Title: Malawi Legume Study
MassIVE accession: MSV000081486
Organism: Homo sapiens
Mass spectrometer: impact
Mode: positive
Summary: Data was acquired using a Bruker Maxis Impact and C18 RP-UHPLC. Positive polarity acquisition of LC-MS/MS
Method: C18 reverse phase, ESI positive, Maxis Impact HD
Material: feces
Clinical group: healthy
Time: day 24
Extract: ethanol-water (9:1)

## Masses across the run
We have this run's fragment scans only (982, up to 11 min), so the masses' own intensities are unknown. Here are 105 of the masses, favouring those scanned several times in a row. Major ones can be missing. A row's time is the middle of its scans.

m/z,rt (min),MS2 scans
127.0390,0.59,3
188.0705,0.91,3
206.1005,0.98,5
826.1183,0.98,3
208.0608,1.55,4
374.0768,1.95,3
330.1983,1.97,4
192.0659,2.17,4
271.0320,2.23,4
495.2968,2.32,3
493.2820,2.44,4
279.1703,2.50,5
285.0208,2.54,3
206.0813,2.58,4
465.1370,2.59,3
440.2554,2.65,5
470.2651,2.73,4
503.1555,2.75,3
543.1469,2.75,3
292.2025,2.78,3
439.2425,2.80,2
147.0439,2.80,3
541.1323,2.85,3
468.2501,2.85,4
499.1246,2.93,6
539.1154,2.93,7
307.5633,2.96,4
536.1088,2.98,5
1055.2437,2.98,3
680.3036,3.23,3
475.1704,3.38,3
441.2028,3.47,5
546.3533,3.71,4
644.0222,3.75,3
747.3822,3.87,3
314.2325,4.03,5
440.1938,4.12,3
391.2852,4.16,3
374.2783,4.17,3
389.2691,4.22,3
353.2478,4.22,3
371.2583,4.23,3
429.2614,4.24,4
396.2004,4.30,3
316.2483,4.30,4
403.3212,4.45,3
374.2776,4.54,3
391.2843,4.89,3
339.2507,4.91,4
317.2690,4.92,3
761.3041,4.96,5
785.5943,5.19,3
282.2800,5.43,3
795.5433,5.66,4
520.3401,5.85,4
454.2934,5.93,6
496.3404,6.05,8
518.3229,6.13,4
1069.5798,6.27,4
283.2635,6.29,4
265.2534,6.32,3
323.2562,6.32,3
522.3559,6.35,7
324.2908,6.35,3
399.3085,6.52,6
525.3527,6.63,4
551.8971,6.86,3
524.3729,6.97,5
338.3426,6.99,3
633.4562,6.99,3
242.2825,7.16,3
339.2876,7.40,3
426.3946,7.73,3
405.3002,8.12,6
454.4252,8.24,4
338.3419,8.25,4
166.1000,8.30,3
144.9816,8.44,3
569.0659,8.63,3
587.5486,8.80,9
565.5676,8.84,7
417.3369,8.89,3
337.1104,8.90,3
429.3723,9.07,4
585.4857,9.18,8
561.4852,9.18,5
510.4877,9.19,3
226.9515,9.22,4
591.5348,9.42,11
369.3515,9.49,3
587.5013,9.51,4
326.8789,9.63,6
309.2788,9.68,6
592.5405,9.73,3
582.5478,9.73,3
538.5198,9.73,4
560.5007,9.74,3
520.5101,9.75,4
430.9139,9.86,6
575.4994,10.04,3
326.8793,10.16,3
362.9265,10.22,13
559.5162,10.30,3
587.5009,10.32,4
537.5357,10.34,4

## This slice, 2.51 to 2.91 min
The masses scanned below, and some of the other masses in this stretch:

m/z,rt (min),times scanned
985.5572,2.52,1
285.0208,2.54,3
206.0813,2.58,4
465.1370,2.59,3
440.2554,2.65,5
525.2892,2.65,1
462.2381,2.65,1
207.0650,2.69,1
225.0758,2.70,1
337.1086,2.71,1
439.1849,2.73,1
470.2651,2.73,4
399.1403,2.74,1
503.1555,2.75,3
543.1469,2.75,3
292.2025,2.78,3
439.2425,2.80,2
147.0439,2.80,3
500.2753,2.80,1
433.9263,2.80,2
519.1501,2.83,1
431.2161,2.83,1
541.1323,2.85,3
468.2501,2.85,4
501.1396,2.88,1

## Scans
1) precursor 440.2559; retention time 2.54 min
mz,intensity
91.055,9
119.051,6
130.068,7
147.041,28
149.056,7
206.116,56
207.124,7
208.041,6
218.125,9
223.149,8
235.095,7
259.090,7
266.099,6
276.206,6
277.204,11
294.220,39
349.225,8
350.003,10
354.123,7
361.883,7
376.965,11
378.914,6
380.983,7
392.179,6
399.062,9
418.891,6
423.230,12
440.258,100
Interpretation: Likely formula C25H33N3O4 ([M+H]+, ion C25H34N3O4+). Estimated probability 0.82.
Fragment ions:
  91.055: C7H7+
  147.041: C4H7N2O4+
  149.056: C4H9N2O4+
  206.116: C12H16NO2+
  223.149: C17H19+
  276.206: C16H26N3O+
  294.220: C21H28N+
  423.230: C25H31N2O4+ (loss of NH3)
  440.258: C25H34N3O4+ (precursor)
Candidates for C25H33N3O4 [M+H]+, with the chance of each:
  O=C(C=Cc1ccc(O)cc1)NCCCCNCCCNC(=O)CCc1ccc(O)cc1 (in silico), p=13%
  O=C(C=Cc1ccc(O)cc1)NCCCNCCCCNC(=O)CCc1ccc(O)cc1 (in silico), p=4%
  not listed, p=83%

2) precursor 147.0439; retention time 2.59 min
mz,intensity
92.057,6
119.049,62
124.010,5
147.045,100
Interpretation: Ion formula C9H7O2+; adduct and structure open. Estimated probability 0.96.
Fragment ions:
  119.049: C8H7O+ (loss of CO)
  147.045: C9H7O2+ (precursor)

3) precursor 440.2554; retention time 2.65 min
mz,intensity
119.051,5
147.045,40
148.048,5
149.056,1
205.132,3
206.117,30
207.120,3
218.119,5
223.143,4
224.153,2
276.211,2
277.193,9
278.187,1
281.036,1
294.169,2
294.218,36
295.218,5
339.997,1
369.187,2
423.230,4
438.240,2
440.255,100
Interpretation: Ion formula C25H34N3O4+; adduct and structure open. Estimated probability 1.00. Likely class: Cinnamic acids and derivatives.
Fragment ions:
  147.045: C9H7O2+
  206.117: C12H16NO2+
  218.119: C13H16NO2+
  223.143: C12H19N2O2+
  277.193: C16H25N2O2+
  294.169: C16H24NO4+
  294.218: C16H28N3O2+
  295.218: C20H27N2+
  423.230: C25H31N2O4+ (loss of NH3)
  440.255: C25H34N3O4+ (precursor)

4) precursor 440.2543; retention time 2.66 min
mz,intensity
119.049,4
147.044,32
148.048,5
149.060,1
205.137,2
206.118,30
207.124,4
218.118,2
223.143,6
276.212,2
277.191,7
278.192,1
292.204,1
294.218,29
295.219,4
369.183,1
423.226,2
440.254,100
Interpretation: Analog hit: Dicoumaroyl Spermidine | O=C(C=Cc1ccc(O)cc1)NCCCCNCCCNC(=O)C=Cc1ccc(O)cc1 | [M+H]+ | delta +2.0157 | +H2. Likely C25H33N3O4, observed as [M+H]+. Reads as two more hydrogens (a reduced form). Treat the relationship as a lead only.
Fragment ions:
  119.049: C8H7O+
  147.044: C9H7O2+
  149.060: C9H9O2+
  206.118: C12H16NO2+
  223.143: C12H19N2O2+
  277.191: C16H25N2O2+
  294.218: C16H28N3O2+
  423.226: C25H31N2O4+ (loss of NH3)
  440.254: C25H34N3O4+ (precursor)

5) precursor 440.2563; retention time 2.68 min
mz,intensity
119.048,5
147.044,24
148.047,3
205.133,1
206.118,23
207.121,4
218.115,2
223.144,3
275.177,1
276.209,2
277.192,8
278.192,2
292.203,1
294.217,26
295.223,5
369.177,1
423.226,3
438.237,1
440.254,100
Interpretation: Ion formula C25H34N3O4+; adduct and structure open. Estimated probability 1.00. Likely class: Cinnamic acids and derivatives.
Fragment ions:
  147.044: C9H7O2+
  205.133: C12H17N2O+
  206.118: C12H16NO2+
  218.115: C8H16N3O4+
  223.144: C12H19N2O2+
  277.192: C16H25N2O2+
  278.192: C20H24N+
  292.203: C16H26N3O2+
  294.217: C16H28N3O2+
  423.226: C25H31N2O4+ (loss of NH3)
  440.254: C25H34N3O4+ (precursor)

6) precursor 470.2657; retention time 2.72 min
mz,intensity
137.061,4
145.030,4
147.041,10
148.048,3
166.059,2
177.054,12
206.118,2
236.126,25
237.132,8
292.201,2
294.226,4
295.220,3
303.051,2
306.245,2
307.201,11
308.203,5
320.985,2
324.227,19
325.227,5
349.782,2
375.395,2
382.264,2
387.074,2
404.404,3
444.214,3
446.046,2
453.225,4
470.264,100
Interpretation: Likely formula C26H35N3O5 ([M+H]+, ion C26H36N3O5+). This scan alone may not settle the call. Estimated probability 0.71.
Fragment ions:
  137.061: C8H9O2+
  145.030: C9H5O2+
  147.041: C4H7N2O4+
  177.054: C10H9O3+
  206.118: C12H16NO2+
  292.201: C16H26N3O2+
  306.245: C19H32NO2+
  307.201: C17H27N2O3+
  324.227: C17H30N3O3+
  325.227: C21H29N2O+
  470.264: C26H36N3O5+ (precursor)

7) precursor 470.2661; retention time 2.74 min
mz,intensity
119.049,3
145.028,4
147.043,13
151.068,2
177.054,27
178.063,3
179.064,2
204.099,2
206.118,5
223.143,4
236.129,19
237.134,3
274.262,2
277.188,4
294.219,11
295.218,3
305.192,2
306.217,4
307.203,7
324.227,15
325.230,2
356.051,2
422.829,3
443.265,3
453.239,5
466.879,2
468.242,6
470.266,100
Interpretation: Likely formula C26H35N3O5 ([M+H]+, ion C26H36N3O5+). This scan alone may not settle the call. Estimated probability 0.72.
Fragment ions:
  119.049: C8H7O+
  145.028: C9H5O2+
  147.043: C9H7O2+
  177.054: C10H9O3+
  206.118: C12H16NO2+
  223.143: C12H19N2O2+
  236.129: C13H18NO3+
  294.219: C16H28N3O2+
  295.218: C20H27N2+
  305.192: C22H25O+
  306.217: C17H28N3O2+
  307.203: C17H27N2O3+
  324.227: C17H30N3O3+
  453.239: C26H33N2O5+ (loss of NH3)
  470.266: C26H36N3O5+ (precursor)

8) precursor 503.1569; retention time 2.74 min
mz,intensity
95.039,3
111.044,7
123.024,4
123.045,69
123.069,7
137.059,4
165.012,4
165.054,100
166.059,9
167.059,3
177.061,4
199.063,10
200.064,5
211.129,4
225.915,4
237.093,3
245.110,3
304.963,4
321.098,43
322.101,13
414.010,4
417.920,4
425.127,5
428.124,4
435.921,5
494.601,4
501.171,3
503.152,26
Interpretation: Tentative composition C25H27O11+. Estimated probability 0.89.
Fragment ions:
  111.044: C6H7O2+
  123.045: C7H7O2+
  137.059: C8H9O2+
  165.054: C9H9O3+
  321.098: C16H17O7+
  425.127: C23H21O8+ (loss of C2H6O3)
  503.152: C25H27O11+ (precursor)

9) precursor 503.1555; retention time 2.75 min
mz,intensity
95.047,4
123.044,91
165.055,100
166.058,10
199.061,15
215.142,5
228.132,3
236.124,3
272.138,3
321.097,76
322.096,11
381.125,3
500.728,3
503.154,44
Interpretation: Tentative composition C25H27O11+. Estimated probability 0.89.
Fragment ions:
  123.044: C7H7O2+
  165.055: C9H9O3+
  199.061: C9H11O5+
  215.142: C15H19O+
  321.097: C16H17O7+
  503.154: C25H27O11+ (precursor)

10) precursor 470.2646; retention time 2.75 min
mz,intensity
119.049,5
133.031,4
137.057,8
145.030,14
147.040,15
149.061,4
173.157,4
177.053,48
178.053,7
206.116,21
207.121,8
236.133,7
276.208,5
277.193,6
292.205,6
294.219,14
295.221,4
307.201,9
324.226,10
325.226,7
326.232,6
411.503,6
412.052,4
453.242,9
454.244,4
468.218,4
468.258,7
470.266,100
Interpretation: Likely formula C26H35N3O5 ([M+H]+, ion C26H36N3O5+). Estimated probability 0.94. Likely class: Cinnamic acids and derivatives.
Fragment ions:
  119.049: C8H7O+
  137.057: C3H9N2O4+
  147.040: C4H7N2O4+
  206.116: C12H16NO2+
  276.208: C16H26N3O+
  277.193: C16H25N2O2+
  292.205: C21H26N+
  294.219: C16H28N3O2+
  307.201: C17H27N2O3+
  324.226: C17H30N3O3+
  325.226: C21H29N2O+
  326.232: C18H32NO4+
  470.266: C26H36N3O5+ (precursor)

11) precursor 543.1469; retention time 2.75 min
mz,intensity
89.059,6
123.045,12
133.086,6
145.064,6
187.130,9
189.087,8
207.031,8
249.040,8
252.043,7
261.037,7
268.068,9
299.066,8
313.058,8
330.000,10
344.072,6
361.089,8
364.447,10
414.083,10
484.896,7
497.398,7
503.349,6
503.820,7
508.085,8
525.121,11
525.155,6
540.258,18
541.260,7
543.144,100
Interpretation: Tentative composition C25H28NaO12+.

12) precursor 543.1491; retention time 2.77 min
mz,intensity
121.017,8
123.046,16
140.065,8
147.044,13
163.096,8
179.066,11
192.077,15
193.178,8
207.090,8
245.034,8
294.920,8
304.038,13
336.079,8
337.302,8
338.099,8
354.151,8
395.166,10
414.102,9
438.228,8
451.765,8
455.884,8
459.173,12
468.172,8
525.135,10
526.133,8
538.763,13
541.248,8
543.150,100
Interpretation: Tentative composition C25H28NaO12+. This scan alone may not settle the call.

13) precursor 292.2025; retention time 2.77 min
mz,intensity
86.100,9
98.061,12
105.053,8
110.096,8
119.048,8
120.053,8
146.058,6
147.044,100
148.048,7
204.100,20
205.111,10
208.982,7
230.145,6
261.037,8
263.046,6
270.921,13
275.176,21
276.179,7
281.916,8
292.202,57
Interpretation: Likely formula C16H25N3O2 ([M+H]+, ion C16H26N3O2+). Estimated probability 0.75.
Fragment ions:
  98.061: C5H8NO+
  110.096: C7H12N+
  147.044: C9H7O2+
  275.176: C16H23N2O2+ (loss of NH3)
  292.202: C16H26N3O2+ (precursor)
Candidates for C16H25N3O2 [M+H]+, with the chance of each:
  p-Coumaroyl spermidine, NCCCNCCCCNC(=O)C=Cc1ccc(O)cc1, p=25%
  NCCCCNCCCNC(=O)C=Cc1ccc(O)cc1 (in silico), p=8%
  not listed, p=67%

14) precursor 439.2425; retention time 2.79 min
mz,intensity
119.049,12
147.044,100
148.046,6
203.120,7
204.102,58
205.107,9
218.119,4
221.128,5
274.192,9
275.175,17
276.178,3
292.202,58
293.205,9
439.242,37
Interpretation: [M+H]+ of C25H31N3O4; probably Dicoumaroyl Spermidine, O=C(C=Cc1ccc(O)cc1)NCCCCNCCCNC(=O)C=Cc1ccc(O)cc1 or a near isomer. What was isolated is the M+1 isotope of that ion. Estimated probability 0.72.

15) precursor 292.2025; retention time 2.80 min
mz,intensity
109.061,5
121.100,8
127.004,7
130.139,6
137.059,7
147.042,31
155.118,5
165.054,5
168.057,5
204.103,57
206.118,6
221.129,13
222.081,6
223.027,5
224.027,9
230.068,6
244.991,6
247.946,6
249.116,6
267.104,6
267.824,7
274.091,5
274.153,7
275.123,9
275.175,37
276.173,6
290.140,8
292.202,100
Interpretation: Likely formula C16H25N3O2 ([M+H]+, ion C16H26N3O2+). Estimated probability 0.80.
Fragment ions:
  121.100: C9H13+
  155.118: C8H15N2O+
  204.103: C12H14NO2+ (loss of C4H12N2)
  206.118: C12H16NO2+ (loss of C4H10N2)
  221.129: C12H17N2O2+ (loss of C4H9N)
  275.175: C16H23N2O2+ (loss of NH3)
  276.173: C15H22N3O2+ (loss of CH4)
  292.202: C16H26N3O2+ (precursor)
Candidates for C16H25N3O2 [M+H]+, with the chance of each:
  NCCCCNCCCNC(=O)C=Cc1cccc(O)c1 (in silico), p=6%
  NCCCCNCCCNC(=O)C=Cc1ccc(O)cc1 (in silico), p=5%
  CC(=O)c1cccc(C(=O)NCCCNCCCCN)c1 (in silico), p=3%
  not listed, p=86%

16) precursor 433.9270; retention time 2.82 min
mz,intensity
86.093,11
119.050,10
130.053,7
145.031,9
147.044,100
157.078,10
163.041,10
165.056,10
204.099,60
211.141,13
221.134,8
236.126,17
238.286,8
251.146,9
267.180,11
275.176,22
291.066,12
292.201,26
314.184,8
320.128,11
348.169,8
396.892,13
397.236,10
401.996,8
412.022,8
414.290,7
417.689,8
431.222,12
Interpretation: Tentative composition C16H9BrN3O3S2+. Much of the strong signal is not assigned to this ion.

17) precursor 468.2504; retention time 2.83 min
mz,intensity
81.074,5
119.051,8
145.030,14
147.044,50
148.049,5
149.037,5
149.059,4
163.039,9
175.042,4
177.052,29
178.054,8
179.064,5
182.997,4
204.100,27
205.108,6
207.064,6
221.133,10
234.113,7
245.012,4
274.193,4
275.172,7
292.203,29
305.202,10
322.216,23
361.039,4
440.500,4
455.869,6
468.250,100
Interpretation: [M+H]+ of C26H33N3O5; a weak lead is COc1cc(C=CC(=O)NCCCCNCCCNC(=O)C=Cc2ccc(O)cc2)ccc1O or something close to it. Estimated probability 0.51.
Fragment ions:
  147.044: C9H7O2+
  149.059: C9H9O2+
  163.039: C9H7O3+
  177.052: C5H9N2O5+
  205.108: C9H17O5+
  207.064: C11H11O4+
  221.133: C17H17+
  234.113: C13H16NO3+
  292.203: C16H26N3O2+
  305.202: C21H25N2+
  322.216: C22H28NO+
  468.250: C26H34N3O5+ (precursor)
Candidates for C26H33N3O5 [M+H]+, with the chance of each:
  COc1cc(C=CC(=O)NCCCCNCCCNC(=O)C=Cc2ccc(O)cc2)ccc1O, p=18%
  COc1cc(C=CC(=O)N(CCCCN)CCCNC(=O)C=Cc2ccc(O)cc2)ccc1O, p=15%
  COc1cc(C=CC(=O)NCCCNCCCCNC(=O)C=Cc2ccc(O)cc2)ccc1O, p=9%
  COc1cc(C=CC(=O)NCCCCN(CCCN)C(=O)C=Cc2ccc(O)cc2)ccc1O, p=7%
  COc1cc(C=CC(=O)NCCCN(CCCCN)C(=O)C=Cc2ccc(O)cc2)ccc1O, p=6%
  not listed, p=45%

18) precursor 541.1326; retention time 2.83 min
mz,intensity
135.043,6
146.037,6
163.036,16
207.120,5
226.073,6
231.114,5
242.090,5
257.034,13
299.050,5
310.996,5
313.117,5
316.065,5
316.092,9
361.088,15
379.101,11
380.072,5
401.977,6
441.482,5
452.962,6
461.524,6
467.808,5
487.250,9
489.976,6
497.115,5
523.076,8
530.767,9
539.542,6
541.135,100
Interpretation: Ion formula C25H26NaO12+; adduct and structure open.

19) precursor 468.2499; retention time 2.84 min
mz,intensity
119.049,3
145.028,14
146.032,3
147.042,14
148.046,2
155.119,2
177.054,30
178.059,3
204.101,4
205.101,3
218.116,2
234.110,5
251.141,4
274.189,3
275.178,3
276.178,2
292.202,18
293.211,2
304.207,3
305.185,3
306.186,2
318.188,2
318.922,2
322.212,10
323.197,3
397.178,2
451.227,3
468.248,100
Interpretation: [M+H]+ of C26H33N3O5; a weak lead is COc1cc(C=CC(=O)NCCCCN(CCCN)C(=O)C=Cc2ccc(O)cc2)ccc1O or something close to it. Estimated probability 0.52. Likely class: Cinnamic acids and derivatives.
Fragment ions:
  119.049: C8H7O+
  145.028: C9H5O2+
  155.119: C8H15N2O+
  177.054: C10H9O3+
  204.101: C12H14NO2+
  205.101: C16H13+
  218.116: C13H16NO2+
  234.110: C8H16N3O5+
  275.178: C21H23+
  292.202: C16H26N3O2+
  293.211: C18H29O3+
  304.207: C22H26N+
  305.185: C17H25N2O3+
  306.186: C21H24NO+
  322.212: C17H28N3O3+
  323.197: C17H27N2O4+
  468.248: C26H34N3O5+ (precursor)
Candidates for C26H33N3O5 [M+H]+, with the chance of each:
  COc1cc(C=CC(=O)NCCCCN(CCCN)C(=O)C=Cc2ccc(O)cc2)ccc1O, p=11%
  COc1cc(C=CC(=O)NCCCCNCCCNC(=O)C=Cc2ccc(O)cc2)ccc1O, p=11%
  COc1cc(C=CC(=O)N(CCCCN)CCCNC(=O)C=Cc2ccc(O)cc2)ccc1O, p=10%
  COc1cc(C=CC(=O)NCCCNCCCCNC(=O)C=Cc2ccc(O)cc2)ccc1O, p=5%
  not listed, p=63%

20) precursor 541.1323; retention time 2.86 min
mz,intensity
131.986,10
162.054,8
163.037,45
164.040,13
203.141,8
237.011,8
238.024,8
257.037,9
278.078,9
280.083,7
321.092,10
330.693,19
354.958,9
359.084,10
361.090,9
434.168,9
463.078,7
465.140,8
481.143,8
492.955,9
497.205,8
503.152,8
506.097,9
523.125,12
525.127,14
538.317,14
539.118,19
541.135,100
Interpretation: Tentative composition C25H26NaO12+.

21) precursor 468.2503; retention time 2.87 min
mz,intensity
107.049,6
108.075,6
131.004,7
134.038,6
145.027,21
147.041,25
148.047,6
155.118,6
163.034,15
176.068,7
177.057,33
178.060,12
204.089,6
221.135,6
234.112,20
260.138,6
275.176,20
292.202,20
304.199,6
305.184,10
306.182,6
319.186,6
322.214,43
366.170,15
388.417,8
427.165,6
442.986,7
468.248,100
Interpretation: [M+H]+ of C26H33N3O5; a weak lead is COc1cc(C=CC(=O)NCCCNCCCCNC(=O)C=Cc2ccc(O)cc2)ccc1O or something close to it. Estimated probability 0.51.
Fragment ions:
  107.049: C7H7O+
  147.041: C4H7N2O4+
  155.118: C8H15N2O+
  163.034: C4H7N2O5+
  234.112: C13H16NO3+
  260.138: C14H18N3O2+
  275.176: C16H23N2O2+
  292.202: C16H26N3O2+
  305.184: C17H25N2O3+
  306.182: C16H24N3O3+
  322.214: C17H28N3O3+
  366.170: C22H24NO4+
  468.248: C26H34N3O5+ (precursor)
Candidates for C26H33N3O5 [M+H]+, with the chance of each:
  COc1cc(C=CC(=O)NCCCNCCCCNC(=O)C=Cc2ccc(O)cc2)ccc1O, p=9%
  COc1cc(C=CC(=O)NCCCN(CCCCN)C(=O)C=Cc2ccc(O)cc2)ccc1O, p=9%
  COc1cc(C=CC(=O)N(CCCN)CCCCNC(=O)C=Cc2ccc(O)cc2)ccc1O, p=6%
  COc1cc(C=CC(=O)NCCCCN(CCCN)C(=O)C=Cc2ccc(O)cc2)ccc1O, p=5%
  not listed, p=71%

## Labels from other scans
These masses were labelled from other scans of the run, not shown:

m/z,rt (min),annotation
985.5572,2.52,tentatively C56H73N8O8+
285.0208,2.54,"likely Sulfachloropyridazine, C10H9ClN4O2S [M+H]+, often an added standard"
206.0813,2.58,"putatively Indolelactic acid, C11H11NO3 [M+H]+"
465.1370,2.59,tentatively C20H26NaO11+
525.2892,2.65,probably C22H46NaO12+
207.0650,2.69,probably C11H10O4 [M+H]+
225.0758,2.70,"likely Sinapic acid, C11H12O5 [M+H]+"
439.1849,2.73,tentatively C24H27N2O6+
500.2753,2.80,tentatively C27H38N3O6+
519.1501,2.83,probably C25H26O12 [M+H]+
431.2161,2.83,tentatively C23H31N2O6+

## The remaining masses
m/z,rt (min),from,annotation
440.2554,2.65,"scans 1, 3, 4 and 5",probably C25H33N3O4 [M+H]+
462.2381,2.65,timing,probably [M+Na]+ of the molecule that gives 440.2554 (C25H33N3O4)
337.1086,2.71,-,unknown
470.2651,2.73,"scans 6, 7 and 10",probably C26H35N3O5 [M+H]+
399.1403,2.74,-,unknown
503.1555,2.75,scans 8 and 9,tentatively C25H27O11+
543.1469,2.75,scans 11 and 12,tentatively C25H28NaO12+
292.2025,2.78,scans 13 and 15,probably C16H25N3O2 [M+H]+
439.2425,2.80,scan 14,perhaps an isotope peak of C25H32N3O4+
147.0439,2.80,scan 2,C9H7O2+
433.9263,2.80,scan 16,tentatively C16H9BrN3O3S2+ (the spectrum may be mixed)
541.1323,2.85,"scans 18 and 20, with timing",probably [M+Na]+ of the molecule that gives 519.1501 (C25H26O12)
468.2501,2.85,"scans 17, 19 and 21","tentatively COc1cc(C=CC(=O)NCCCCNCCCNC(=O)C=Cc2ccc(O)cc2)ccc1O or an isomer, C26H33N3O5 [M+H]+"
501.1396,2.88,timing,probably [M+H-H2O]+ of the molecule that gives 519.1501 (C25H26O12)

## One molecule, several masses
- At 2.65 min, 2 masses probably come from one molecule, C25H33N3O4: 440.2554 [M+H]+ and 462.2381 [M+Na]+.
- At 2.83 min, 3 masses probably come from one molecule, C25H26O12: 519.1501 [M+H]+, 541.1323 [M+Na]+ and 501.1396 [M+H-H2O]+.